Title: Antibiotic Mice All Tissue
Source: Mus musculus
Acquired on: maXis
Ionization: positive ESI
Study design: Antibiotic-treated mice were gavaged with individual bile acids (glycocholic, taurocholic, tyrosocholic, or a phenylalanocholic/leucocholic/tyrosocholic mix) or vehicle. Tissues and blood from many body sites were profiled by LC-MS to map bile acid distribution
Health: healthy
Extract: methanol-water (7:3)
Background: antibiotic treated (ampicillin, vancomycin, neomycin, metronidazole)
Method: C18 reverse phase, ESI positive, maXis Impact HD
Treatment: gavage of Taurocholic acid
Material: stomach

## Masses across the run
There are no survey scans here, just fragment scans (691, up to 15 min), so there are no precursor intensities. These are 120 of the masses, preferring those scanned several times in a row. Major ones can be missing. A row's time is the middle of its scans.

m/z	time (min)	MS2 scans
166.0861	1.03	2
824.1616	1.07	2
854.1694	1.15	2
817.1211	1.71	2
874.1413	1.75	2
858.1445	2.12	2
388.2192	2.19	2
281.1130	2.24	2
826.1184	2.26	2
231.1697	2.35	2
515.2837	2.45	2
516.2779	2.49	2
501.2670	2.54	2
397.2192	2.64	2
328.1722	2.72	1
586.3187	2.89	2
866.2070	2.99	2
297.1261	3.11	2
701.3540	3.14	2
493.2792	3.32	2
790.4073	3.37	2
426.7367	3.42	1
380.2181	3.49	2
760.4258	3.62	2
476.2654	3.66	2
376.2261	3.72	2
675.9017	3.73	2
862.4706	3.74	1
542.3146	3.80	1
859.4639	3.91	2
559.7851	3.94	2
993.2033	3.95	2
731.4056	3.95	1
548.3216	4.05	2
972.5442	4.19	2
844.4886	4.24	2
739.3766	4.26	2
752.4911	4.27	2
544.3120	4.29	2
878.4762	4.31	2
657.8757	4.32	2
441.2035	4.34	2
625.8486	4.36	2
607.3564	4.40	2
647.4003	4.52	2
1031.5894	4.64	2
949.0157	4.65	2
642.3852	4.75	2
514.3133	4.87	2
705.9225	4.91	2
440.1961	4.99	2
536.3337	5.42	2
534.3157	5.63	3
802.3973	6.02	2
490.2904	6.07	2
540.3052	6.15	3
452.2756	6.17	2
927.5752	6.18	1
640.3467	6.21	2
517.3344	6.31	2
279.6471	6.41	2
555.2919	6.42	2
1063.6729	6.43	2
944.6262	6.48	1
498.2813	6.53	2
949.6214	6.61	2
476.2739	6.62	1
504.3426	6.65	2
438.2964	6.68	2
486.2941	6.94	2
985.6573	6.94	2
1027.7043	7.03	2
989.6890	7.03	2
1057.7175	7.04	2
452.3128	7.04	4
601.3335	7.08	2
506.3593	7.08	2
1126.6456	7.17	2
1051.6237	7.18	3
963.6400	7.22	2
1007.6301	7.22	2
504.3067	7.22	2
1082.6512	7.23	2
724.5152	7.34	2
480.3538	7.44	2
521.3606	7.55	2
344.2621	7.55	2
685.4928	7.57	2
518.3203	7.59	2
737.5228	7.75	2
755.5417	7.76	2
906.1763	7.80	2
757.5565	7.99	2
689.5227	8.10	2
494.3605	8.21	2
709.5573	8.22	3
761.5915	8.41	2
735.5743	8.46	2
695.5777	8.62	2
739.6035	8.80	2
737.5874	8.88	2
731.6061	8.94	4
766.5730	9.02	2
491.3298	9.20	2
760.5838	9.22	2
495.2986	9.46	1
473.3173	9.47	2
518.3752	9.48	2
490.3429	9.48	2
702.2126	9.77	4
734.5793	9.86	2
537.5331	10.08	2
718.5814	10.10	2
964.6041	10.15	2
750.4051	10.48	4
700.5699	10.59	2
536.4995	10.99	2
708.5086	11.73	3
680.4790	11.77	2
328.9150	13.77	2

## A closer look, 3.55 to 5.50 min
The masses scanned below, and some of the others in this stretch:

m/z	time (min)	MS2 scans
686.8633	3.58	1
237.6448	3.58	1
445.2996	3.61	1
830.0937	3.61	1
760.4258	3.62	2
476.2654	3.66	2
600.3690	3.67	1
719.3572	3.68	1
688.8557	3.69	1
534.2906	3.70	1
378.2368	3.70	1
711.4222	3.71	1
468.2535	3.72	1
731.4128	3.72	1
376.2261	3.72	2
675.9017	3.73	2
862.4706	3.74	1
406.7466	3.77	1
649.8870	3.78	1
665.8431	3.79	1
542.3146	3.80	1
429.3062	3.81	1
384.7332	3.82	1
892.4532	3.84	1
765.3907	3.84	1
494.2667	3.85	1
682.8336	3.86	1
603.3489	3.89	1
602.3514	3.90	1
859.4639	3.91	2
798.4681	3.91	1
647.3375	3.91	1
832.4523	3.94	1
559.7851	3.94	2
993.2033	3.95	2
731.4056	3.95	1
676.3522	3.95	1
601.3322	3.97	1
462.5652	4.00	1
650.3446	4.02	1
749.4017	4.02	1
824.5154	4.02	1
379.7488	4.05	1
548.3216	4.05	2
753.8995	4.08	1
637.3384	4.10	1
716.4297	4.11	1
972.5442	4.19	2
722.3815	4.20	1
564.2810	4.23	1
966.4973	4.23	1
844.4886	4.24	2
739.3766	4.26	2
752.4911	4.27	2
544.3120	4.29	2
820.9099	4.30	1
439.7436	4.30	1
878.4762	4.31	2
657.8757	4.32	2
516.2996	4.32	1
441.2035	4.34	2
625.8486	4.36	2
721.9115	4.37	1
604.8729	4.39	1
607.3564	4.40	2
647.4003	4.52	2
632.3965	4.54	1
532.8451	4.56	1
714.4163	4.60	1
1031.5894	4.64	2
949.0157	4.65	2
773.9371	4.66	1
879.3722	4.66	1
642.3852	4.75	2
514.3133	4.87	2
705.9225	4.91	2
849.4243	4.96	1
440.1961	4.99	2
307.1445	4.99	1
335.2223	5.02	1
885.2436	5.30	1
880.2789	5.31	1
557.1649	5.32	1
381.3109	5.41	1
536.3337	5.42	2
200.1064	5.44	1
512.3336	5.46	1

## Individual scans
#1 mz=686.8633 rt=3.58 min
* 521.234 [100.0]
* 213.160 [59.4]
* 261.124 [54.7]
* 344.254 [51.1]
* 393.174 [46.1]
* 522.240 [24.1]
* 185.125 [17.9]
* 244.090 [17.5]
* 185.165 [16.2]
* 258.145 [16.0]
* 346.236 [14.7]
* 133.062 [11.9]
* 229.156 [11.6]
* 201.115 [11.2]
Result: No confident match or formula.

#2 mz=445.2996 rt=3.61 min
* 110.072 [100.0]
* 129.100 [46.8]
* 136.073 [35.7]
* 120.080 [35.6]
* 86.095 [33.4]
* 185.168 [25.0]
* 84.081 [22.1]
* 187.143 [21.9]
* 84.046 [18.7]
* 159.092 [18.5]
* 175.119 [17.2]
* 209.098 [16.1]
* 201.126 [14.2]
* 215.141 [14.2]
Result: Low-mass fragments fit 86.095 C5H12N+, 84.081 C5H10N+. Commonly read as 86.095 (leucine or isoleucine immonium), 84.081 (lysine or pipecolate immonium), though other structures fit.

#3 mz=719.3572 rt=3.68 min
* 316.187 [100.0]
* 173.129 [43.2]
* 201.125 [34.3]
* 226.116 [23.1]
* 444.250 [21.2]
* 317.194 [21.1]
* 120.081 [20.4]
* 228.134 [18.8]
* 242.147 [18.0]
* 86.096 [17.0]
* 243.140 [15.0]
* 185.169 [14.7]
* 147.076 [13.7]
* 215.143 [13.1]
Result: Low-mass fragments fit 120.081 C8H10N+, 86.096 C5H12N+. Commonly read as 120.081 (phenylalanine immonium), 86.096 (leucine or isoleucine immonium), though other structures fit.

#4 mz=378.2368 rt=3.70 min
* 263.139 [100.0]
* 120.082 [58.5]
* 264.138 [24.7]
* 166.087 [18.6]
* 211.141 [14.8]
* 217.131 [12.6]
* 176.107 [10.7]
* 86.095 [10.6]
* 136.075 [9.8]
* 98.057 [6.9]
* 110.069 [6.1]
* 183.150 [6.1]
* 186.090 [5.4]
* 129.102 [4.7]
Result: Best ion formula, uncertain: C20H32N3O4+. A better scan would help confirm this. Estimated probability 0.65.
Fragment ions: m/z 264.138 C18H18NO+; m/z 263.139 C14H19N2O3+; m/z 186.090 C12H12NO+; m/z 183.150 C10H19N2O+; m/z 176.107 C11H14NO+; m/z 166.087 C9H12NO2+; m/z 136.075 C8H10NO+; m/z 129.102 C6H13N2O+; m/z 120.082 C8H10N+; m/z 86.095 C5H12N+
Possible structures for C20H31N3O4 [M+H]+ (probability): Phe-Val-Ile, CCC(C)C(NC(=O)C(NC(=O)C(N)Cc1ccccc1)C(C)C)C(=O)O (7%); Phe-Ile-Val, CCC(C)C(NC(=O)C(N)Cc1ccccc1)C(=O)NC(C(=O)O)C(C)C (4%); Phe-Leu-Val, CC(C)CC(NC(=O)C(N)Cc1ccccc1)C(=O)NC(C(=O)O)C(C)C (3%); none of these (86%)

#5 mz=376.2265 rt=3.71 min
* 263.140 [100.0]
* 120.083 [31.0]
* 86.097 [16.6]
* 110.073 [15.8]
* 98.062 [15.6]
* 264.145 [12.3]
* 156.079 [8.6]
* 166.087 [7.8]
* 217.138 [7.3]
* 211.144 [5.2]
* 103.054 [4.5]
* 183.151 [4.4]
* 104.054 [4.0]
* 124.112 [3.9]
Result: Low-mass fragments fit 166.087 C9H12NO2+, 86.097 C5H12N+. Commonly read as 86.097 (leucine or isoleucine immonium), though other structures fit.

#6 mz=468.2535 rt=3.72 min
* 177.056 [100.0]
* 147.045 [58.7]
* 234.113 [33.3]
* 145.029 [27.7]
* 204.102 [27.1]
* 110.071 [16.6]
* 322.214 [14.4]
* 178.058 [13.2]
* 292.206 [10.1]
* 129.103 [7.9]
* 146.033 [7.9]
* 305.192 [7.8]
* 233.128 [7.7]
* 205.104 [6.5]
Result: Tentatively COc1cc(C=CC(=O)NCCCCNCCCNC(=O)C=Cc2ccc(O)cc2)ccc1O or a related isomer (C26H33N3O5, [M+H]+). Estimated probability 0.52.
Fragment ions: m/z 292.206 C21H26N+; m/z 234.113 C13H16NO3+; m/z 233.128 C13H17N2O2+; m/z 204.102 C12H14NO2+; m/z 177.056 C13H7N+•; m/z 147.045 C9H7O2+; m/z 145.029 C9H5O2+; m/z 129.103 C6H13N2O+; m/z 110.071 C5H8N3+
Possible structures for C26H33N3O5 [M+H]+ (probability): COc1cc(C=CC(=O)NCCCCNCCCNC(=O)C=Cc2ccc(O)cc2)ccc1O (6%); COc1cc(C=CC(=O)NCCCNCCCCNC(=O)C=Cc2ccc(O)cc2)ccc1O (5%); COc1cc(C=CC(=O)N(CCCCN)CCCNC(=O)C=Cc2ccc(O)cc2)ccc1O (4%); COc1cc(C=CC(=O)N(CCCN)CCCCNC(=O)C=Cc2ccc(O)cc2)ccc1O (4%); COc1cc(C=CC(=O)NCCCN(CCCCN)C(=O)C=Cc2ccc(O)cc2)ccc1O (3%); none of these (78%)

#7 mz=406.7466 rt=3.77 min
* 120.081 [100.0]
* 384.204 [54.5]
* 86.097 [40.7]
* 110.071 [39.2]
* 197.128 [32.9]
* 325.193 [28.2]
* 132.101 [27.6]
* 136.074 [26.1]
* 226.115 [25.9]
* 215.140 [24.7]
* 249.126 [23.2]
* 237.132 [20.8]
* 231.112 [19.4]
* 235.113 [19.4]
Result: Low-mass fragments fit 120.081 C8H10N+, 86.097 C5H12N+. Commonly read as 120.081 (phenylalanine immonium), though other structures fit.

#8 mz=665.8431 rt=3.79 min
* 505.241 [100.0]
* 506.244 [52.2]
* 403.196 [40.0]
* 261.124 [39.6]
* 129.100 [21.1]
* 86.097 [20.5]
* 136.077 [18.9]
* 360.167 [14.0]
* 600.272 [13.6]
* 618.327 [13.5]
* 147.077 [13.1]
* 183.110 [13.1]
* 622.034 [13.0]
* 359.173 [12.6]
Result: Low-mass fragments fit 136.077 C8H10NO+, 86.097 C5H12N+. Commonly read as 136.077 (tyrosine immonium), 86.097 (leucine or isoleucine immonium), though other structures fit.

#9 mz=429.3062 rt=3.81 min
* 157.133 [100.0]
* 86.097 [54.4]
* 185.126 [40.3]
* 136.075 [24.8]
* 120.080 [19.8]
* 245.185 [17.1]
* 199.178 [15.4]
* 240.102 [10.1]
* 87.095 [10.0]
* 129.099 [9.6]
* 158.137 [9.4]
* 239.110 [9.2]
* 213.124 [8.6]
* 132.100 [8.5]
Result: Best ion formula, uncertain: C21H41N4O5+. Estimated probability 0.54.
Fragment ions: m/z 245.185 C12H25N2O3+; m/z 213.124 C10H17N2O3+; m/z 157.133 C8H17N2O+; m/z 136.075 C8H10NO+; m/z 120.080 C8H10N+; m/z 86.097 C5H12N+

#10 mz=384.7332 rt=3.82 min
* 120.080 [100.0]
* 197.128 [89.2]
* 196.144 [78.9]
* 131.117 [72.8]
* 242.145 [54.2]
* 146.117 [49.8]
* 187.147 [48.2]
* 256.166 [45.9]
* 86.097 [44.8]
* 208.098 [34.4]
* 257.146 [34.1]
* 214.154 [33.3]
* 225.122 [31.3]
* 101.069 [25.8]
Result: Low-mass fragments fit 120.080 C8H10N+, 86.097 C5H12N+. Commonly read as 120.080 (phenylalanine immonium), 86.097 (leucine or isoleucine immonium), though other structures fit.

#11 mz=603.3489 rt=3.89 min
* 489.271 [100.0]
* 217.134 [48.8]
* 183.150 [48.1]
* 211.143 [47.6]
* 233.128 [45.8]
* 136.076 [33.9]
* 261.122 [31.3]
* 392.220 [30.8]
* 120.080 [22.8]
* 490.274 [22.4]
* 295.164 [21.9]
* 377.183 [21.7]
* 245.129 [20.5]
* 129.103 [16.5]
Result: Best ion formula, uncertain: C30H47N6O7+. Estimated probability 0.56.
Fragment ions: m/z 489.271 C25H37N4O6+; m/z 377.183 C18H25N4O5+; m/z 261.122 C14H17N2O3+; m/z 245.129 C14H17N2O2+; m/z 233.128 C13H17N2O2+; m/z 217.134 C13H17N2O+; m/z 211.143 C11H19N2O2+; m/z 183.150 C10H19N2O+; m/z 136.076 C8H10NO+; m/z 129.103 C6H13N2O+; m/z 120.080 C8H10N+

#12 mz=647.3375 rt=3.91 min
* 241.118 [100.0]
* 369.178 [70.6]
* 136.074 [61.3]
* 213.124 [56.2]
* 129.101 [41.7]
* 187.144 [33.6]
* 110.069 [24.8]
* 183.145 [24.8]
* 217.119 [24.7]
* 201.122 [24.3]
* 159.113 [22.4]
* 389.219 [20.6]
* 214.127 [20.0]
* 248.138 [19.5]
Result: No confident match or formula.

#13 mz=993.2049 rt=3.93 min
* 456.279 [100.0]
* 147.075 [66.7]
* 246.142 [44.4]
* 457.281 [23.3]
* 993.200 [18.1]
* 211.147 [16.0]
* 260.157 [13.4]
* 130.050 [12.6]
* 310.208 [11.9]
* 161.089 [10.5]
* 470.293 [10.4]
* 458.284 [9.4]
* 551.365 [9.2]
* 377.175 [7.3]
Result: Low-mass fragments fit 147.075 C5H11N2O3+, 130.050 C5H8NO3+.

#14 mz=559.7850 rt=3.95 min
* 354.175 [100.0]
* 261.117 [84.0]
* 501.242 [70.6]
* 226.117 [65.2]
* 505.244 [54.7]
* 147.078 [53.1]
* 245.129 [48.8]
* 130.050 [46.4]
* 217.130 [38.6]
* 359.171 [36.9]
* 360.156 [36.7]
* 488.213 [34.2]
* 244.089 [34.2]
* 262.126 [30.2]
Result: Low-mass fragments fit 130.050 C5H8NO3+.

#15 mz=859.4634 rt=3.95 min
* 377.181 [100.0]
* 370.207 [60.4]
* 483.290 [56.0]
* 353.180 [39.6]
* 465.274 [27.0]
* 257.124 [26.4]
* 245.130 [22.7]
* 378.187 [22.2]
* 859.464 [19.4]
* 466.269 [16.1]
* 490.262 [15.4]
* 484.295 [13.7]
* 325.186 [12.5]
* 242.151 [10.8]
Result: Not annotated.

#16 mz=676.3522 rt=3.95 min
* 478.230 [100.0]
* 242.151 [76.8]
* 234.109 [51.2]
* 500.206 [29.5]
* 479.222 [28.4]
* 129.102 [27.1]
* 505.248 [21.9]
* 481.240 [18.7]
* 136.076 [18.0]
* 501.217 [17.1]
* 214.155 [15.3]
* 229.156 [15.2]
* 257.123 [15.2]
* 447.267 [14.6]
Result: No confident match or formula.

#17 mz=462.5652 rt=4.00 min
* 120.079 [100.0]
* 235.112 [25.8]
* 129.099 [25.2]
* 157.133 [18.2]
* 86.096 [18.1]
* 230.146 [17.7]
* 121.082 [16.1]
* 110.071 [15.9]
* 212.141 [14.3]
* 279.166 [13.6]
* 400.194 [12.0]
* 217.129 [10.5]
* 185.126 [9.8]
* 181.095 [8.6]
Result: Low-mass fragments fit 86.096 C5H12N+. Commonly read as 86.096 (leucine or isoleucine immonium), though other structures fit.

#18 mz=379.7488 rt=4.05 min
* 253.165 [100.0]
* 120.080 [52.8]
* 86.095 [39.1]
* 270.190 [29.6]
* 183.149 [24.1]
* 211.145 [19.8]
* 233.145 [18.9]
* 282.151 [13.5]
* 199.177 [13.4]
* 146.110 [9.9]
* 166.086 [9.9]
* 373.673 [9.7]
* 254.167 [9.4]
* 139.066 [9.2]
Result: Low-mass fragments fit 86.095 C5H12N+. Commonly read as 86.095 (leucine or isoleucine immonium), though other structures fit.

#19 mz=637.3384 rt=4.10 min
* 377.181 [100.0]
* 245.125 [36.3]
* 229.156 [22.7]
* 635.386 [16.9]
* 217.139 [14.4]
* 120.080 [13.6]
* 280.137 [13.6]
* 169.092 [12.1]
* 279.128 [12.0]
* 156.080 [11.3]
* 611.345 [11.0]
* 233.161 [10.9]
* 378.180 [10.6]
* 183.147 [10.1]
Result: No confident match or formula.

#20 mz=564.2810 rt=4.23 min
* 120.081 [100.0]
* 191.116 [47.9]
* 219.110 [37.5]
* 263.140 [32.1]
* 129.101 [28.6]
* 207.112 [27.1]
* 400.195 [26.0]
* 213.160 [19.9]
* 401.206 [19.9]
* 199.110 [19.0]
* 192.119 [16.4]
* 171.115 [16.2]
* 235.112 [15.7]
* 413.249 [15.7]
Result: Low-mass fragments fit 120.081 C8H10N+. Commonly read as 120.081 (phenylalanine immonium), though other structures fit.

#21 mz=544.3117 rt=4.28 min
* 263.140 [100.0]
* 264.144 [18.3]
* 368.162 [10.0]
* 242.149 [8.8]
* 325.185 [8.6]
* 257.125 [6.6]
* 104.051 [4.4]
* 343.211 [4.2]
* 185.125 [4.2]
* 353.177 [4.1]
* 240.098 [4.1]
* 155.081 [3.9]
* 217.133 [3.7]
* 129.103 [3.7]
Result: Best ion formula, uncertain: C28H42N5O6+. Estimated probability 0.52.
Fragment ions: m/z 325.185 C15H25N4O4+; m/z 263.140 C14H19N2O3+; m/z 257.125 C10H17N4O4+; m/z 242.149 C11H20N3O3+; m/z 240.098 C10H14N3O4+

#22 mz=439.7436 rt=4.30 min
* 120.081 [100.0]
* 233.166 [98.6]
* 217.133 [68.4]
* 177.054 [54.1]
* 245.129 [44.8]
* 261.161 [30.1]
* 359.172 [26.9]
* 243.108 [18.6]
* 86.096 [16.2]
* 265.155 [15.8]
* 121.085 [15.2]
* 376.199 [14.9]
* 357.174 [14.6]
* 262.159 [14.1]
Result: Low-mass fragments fit 120.081 C8H10N+, 86.096 C5H12N+. Commonly read as 120.081 (phenylalanine immonium), 86.096 (leucine or isoleucine immonium), though other structures fit.

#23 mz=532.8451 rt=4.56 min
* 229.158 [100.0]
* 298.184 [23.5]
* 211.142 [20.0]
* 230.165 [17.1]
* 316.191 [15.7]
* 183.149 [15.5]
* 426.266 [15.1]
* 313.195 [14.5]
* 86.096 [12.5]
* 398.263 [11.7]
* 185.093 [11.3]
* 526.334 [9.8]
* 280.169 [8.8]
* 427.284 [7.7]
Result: Low-mass fragments fit 86.096 C5H12N+.

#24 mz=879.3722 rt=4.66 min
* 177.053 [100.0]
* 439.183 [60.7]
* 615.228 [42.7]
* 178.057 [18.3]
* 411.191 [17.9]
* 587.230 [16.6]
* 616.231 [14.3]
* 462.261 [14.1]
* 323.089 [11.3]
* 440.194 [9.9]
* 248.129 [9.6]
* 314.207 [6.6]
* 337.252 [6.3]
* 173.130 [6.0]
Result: Likely formula C48H54N4O12 ([M+H]+, ion C48H55N4O12+). Estimated probability 0.71.
Fragment ions: m/z 615.228 C29H35N4O11+; m/z 411.191 C23H27N2O5+; m/z 337.252 C24H33O+; m/z 314.207 C15H28N3O4+; m/z 248.129 C14H18NO3+; m/z 177.053 C8H7N3O2+•

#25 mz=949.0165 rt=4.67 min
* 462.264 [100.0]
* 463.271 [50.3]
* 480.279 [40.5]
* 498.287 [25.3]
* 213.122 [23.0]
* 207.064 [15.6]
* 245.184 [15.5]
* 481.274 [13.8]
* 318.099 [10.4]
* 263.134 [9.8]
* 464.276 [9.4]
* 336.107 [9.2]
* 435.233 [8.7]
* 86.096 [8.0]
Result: Low-mass fragments fit 86.096 C5H12N+.

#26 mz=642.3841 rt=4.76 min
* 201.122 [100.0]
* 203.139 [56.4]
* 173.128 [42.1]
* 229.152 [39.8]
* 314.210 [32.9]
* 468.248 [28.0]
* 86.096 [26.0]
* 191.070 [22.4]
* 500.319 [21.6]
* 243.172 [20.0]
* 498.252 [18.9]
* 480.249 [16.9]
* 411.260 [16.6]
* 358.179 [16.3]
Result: Low-mass fragments fit 86.096 C5H12N+. Commonly read as 86.096 (leucine or isoleucine immonium), though other structures fit.

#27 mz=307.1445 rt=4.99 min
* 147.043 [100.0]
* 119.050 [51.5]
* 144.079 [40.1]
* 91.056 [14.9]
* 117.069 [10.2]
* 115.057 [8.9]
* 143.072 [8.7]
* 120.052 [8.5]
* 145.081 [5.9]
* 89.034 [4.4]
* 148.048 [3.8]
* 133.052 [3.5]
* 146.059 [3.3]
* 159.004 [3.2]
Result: [M+H]+ of C19H18N2O2; best candidate, uncertain: O=C(C=Cc1ccc(O)cc1)NCCc1c[nH]c2ccccc12. Estimated probability 0.54. Class: Indoles and derivatives.
Fragment ions: m/z 147.043 C9H7O2+; m/z 144.079 C10H10N+; m/z 119.050 C8H7O+; m/z 117.069 C9H9+; m/z 89.034 C2H5N2O2+
Possible structures for C19H18N2O2 [M+H]+ (probability): O=C(C=Cc1ccc(O)cc1)NCCc1c[nH]c2ccccc12 (54%); O=C(C=Cc1ccc(O)cc1)NCCc1cc2ccccc2[nH]1 (3%); none of these (43%)

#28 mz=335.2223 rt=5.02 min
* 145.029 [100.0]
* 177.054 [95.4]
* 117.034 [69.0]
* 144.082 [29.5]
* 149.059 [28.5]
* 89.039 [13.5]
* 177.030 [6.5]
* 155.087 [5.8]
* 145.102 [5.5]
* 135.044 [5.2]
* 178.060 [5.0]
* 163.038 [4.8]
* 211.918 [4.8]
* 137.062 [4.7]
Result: Tentatively decyl (E)-3-(4-hydroxy-3-methoxyphenyl)prop-2-enoate, CCCCCCCCCCOC(=O)C=Cc1ccc(O)c(OC)c1 or a related isomer (C20H30O4, [M+H]+). Estimated probability 0.54.
Fragment ions: m/z 177.054 C10H9O3+; m/z 163.038 C9H7O3+; m/z 149.059 C9H9O2+; m/z 145.029 C9H5O2+; m/z 135.044 C8H7O2+; m/z 117.034 C8H5O+; m/z 89.039 C7H5+

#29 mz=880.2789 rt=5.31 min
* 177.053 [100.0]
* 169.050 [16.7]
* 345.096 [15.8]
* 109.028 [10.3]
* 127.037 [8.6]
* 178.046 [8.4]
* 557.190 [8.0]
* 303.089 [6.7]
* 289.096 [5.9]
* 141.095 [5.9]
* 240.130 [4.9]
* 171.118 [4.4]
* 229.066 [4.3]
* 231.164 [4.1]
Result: [M+NH4]+ of C40H46O21; probably COc1cc(C=CC(=O)OCC2OC(COC(C)=O)(OC3OC(COC(C)=O)C(OC(C)=O)C(O)C3OC(C)=O)C(OC(=O)C=Cc3ccc(O)c(OC)c3)C2O)ccc1O or a near isomer. Estimated probability 0.85. Class: Carboxylic acids and derivatives. A better scan would help confirm this.
Fragment ions: m/z 557.190 C18H37O19+; m/z 345.096 C18H17O7+; m/z 229.066 C17H9O+; m/z 177.053 C10H9O3+; m/z 169.050 C8H9O4+; m/z 109.028 C6H5O2+
Possible structures for C40H46O21 [M+NH4]+ (probability): COc1cc(C=CC(=O)OCC2OC(COC(C)=O)(OC3OC(COC(C)=O)C(OC(C)=O)C(O)C3OC(C)=O)C(OC(=O)C=Cc3ccc(O)c(OC)c3)C2O)ccc1O (34%); COc1cc(C=CC(=O)OCC2OC(COC(C)=O)(OC3OC(COC(C)=O)C(O)C(OC(C)=O)C3OC(C)=O)C(OC(=O)C=Cc3ccc(O)c(OC)c3)C2O)ccc1O (18%); COc1cc(C=CC(=O)OCC2OC(COC(C)=O)(OC3OC(COC(C)=O)C(OC(C)=O)C(OC(C)=O)C3O)C(OC(=O)C=Cc3ccc(O)c(OC)c3)C2O)ccc1O (14%); none of these (34%)

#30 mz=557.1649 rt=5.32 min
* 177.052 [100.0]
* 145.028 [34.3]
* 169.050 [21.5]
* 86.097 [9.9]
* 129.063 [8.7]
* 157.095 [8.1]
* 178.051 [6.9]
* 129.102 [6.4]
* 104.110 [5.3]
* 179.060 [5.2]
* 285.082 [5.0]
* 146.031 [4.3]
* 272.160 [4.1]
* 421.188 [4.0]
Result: Best ion formula, uncertain: C28H29O12+. A better scan would help confirm this. Some main peaks are unassigned, so the spectrum may be mixed.

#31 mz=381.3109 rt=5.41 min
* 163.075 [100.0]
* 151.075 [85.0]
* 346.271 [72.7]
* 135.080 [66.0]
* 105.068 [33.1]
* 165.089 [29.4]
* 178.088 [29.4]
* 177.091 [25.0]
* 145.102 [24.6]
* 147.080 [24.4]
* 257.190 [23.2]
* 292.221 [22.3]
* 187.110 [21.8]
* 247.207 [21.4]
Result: Best ion formula, uncertain: C22H41N2O3+. Estimated probability 0.55.
Fragment ions: m/z 247.207 C17H27O+; m/z 187.110 C13H15O+; m/z 177.091 C11H13O2+; m/z 163.075 C10H11O2+; m/z 151.075 C9H11O2+; m/z 147.080 C10H11O+; m/z 145.102 C11H13+; m/z 135.080 C9H11O+

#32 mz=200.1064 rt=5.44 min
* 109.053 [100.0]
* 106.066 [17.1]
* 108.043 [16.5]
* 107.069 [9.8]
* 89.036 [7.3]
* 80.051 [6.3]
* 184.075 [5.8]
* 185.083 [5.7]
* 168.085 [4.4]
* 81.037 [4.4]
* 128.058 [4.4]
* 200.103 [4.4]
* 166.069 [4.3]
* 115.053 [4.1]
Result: Likely formula C13H13NO ([M+H]+, ion C13H14NO+). Estimated probability 0.93. Class: Benzene and substituted derivatives. A better scan would help confirm this.
Fragment ions: m/z 184.075 C12H10NO+ loss of CH4; m/z 109.053 C6H7NO+•; m/z 106.066 C7H8N+ loss of C6H6O

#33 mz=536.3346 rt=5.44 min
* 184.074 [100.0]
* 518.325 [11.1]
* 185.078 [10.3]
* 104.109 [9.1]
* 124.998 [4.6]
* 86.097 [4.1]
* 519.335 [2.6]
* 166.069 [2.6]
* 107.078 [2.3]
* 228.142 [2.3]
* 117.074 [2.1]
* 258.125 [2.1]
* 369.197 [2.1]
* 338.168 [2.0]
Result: Tentatively the lipid LPC 18:2;O (C26H50NO8P, [M+H]+). Estimated probability 0.90.
Fragment ions: m/z 518.325 C26H49NO7P+ loss of H2O; m/z 184.074 C5H15NO4P+; m/z 86.097 C5H12N+

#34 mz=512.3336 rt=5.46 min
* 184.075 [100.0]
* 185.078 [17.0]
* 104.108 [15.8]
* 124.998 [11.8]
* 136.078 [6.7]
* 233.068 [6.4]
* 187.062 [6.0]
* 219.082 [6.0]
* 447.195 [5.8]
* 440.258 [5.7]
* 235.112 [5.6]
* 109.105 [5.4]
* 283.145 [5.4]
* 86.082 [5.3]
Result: Likely formula C24H50NO8P ([M+H]+, ion C24H51NO8P+). Estimated probability 0.76. Class: Glycerophospholipids.
Fragment ions: m/z 235.112 C17H15O+; m/z 184.075 C12H10NO+

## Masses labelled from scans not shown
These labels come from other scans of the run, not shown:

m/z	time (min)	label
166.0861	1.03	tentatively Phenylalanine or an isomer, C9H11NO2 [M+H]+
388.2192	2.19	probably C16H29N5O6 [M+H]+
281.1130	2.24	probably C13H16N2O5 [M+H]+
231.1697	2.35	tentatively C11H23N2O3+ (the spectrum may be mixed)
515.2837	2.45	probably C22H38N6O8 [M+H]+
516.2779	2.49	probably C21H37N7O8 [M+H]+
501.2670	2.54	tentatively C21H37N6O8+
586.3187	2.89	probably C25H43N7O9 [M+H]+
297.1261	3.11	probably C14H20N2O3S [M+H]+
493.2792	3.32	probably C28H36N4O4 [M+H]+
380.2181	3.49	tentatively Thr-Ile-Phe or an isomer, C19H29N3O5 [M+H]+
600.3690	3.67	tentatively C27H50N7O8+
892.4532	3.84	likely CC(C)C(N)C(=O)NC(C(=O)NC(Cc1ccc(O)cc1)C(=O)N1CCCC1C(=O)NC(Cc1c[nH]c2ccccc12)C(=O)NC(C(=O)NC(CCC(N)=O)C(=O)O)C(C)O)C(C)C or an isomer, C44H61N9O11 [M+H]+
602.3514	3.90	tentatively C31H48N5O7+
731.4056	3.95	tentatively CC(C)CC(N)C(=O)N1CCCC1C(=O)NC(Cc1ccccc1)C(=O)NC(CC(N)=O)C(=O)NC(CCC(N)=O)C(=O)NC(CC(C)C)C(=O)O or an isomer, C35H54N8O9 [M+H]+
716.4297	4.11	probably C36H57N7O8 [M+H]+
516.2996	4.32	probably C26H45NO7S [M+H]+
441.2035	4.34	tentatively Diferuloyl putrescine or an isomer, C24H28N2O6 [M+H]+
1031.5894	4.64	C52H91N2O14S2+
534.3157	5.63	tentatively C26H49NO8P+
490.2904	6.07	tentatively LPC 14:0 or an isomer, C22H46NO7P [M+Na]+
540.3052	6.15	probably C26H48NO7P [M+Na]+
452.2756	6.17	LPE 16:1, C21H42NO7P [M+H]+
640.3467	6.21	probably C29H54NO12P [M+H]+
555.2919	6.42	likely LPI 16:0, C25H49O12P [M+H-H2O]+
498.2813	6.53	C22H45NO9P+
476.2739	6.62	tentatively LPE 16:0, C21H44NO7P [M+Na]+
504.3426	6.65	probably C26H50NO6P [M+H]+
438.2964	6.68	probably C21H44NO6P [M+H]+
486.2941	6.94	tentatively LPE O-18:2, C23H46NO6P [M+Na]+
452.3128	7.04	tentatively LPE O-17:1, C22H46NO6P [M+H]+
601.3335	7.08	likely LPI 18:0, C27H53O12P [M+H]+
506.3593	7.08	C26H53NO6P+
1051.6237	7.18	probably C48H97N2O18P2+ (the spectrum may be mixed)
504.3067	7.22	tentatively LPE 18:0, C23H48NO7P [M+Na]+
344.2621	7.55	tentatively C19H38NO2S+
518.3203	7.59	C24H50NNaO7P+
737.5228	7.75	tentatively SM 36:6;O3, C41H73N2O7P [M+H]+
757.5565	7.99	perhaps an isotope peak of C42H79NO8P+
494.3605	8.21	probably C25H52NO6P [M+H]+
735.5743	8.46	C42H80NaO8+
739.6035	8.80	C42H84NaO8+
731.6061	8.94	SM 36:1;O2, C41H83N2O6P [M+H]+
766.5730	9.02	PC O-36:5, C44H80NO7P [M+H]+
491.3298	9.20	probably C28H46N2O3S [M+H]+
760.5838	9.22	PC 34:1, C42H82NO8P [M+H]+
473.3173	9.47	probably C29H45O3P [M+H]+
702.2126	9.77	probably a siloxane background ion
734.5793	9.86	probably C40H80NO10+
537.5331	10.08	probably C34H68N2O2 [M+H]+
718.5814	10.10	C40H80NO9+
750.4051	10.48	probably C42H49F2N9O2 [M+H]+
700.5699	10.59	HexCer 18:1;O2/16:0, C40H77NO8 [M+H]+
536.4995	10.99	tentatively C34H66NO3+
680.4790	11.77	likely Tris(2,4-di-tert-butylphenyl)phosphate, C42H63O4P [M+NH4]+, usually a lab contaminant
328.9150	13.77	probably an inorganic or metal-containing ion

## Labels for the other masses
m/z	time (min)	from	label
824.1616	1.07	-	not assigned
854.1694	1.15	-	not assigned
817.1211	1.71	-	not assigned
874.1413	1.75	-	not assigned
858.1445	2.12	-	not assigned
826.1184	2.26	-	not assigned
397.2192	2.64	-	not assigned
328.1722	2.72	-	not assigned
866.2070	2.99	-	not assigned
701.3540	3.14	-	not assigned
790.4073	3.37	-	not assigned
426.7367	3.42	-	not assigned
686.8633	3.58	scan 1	not assigned
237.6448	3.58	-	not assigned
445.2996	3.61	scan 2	not assigned
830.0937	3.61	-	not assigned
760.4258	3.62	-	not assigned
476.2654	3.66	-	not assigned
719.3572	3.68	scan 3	not assigned
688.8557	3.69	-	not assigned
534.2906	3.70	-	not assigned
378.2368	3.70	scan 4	tentatively C20H32N3O4+
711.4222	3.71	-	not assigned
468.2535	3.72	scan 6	tentatively COc1cc(C=CC(=O)NCCCCNCCCNC(=O)C=Cc2ccc(O)cc2)ccc1O or an isomer, C26H33N3O5 [M+H]+
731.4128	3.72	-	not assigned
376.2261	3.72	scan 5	not assigned
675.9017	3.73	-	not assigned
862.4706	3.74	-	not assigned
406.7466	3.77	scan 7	not assigned
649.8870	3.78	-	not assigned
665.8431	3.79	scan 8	not assigned
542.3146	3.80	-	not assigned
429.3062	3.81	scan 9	tentatively C21H41N4O5+
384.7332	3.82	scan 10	not assigned
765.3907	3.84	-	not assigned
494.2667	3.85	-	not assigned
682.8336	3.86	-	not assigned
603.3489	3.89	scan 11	tentatively C30H47N6O7+
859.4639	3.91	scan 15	not assigned
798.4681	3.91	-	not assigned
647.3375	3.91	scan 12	not assigned
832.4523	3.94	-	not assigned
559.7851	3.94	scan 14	not assigned
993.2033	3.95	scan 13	not assigned
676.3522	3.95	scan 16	not assigned
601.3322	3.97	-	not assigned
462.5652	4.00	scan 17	not assigned
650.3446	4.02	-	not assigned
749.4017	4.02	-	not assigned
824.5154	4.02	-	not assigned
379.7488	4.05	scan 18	not assigned
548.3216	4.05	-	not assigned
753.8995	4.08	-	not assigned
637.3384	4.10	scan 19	not assigned
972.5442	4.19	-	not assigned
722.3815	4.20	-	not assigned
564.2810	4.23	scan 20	not assigned
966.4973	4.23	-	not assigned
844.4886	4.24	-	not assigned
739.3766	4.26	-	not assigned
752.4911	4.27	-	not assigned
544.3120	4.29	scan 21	tentatively C28H42N5O6+
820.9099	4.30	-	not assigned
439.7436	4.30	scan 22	not assigned
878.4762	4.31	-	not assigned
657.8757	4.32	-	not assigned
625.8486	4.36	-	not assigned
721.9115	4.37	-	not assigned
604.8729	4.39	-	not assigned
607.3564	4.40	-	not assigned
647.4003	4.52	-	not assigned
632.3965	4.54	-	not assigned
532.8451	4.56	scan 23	not assigned
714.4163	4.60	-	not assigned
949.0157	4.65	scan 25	not assigned
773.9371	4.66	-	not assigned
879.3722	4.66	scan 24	probably C48H54N4O12 [M+H]+
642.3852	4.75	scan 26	not assigned
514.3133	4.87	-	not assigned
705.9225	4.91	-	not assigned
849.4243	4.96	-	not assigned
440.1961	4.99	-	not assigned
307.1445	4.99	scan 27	tentatively O=C(C=Cc1ccc(O)cc1)NCCc1c[nH]c2ccccc12, C19H18N2O2 [M+H]+
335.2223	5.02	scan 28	tentatively decyl (E)-3-(4-hydroxy-3-methoxyphenyl)prop-2-enoate or an isomer, C20H30O4 [M+H]+
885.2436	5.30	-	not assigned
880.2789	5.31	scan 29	likely COc1cc(C=CC(=O)OCC2OC(COC(C)=O)(OC3OC(COC(C)=O)C(OC(C)=O)C(O)C3OC(C)=O)C(OC(=O)C=Cc3ccc(O)c(OC)c3)C2O)ccc1O or an isomer, C40H46O21 [M+NH4]+
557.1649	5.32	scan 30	tentatively C28H29O12+ (the spectrum may be mixed)
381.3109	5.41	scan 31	tentatively C22H41N2O3+
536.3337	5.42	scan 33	tentatively LPC 18:2;O, C26H50NO8P [M+H]+
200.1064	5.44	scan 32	probably C13H13NO [M+H]+
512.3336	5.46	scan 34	probably C24H50NO8P [M+H]+
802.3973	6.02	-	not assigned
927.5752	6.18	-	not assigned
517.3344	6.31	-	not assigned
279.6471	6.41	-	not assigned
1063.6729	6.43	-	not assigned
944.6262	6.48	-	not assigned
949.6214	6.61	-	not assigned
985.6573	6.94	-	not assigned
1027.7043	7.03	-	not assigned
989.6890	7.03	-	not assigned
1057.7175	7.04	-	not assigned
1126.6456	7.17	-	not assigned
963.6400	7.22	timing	probably [2M+H]+ of the molecule that gives 504.3067 (tentatively LPE 18:0)
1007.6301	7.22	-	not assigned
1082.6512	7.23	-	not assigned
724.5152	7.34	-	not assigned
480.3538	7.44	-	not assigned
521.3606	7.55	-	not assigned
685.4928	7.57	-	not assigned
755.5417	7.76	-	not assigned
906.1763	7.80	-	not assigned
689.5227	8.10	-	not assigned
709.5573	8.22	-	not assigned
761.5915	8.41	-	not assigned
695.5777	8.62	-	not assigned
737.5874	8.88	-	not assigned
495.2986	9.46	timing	probably [M+Na]+ of the molecule that gives 473.3173 (C29H45O3P)
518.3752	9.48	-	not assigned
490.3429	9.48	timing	probably [M+NH4]+ of the molecule that gives 473.3173 (C29H45O3P)
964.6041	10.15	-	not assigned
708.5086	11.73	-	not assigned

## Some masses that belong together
- At 7.22 min, 2 masses probably come from one molecule, tentatively LPE 18:0 (C23H48NO7P): 504.3067 [M+Na]+ and 963.6400 [2M+H]+.
- At 9.47 min, 3 masses probably come from one molecule, C29H45O3P: 473.3173 [M+H]+, 495.2986 [M+Na]+ and 490.3429 [M+NH4]+.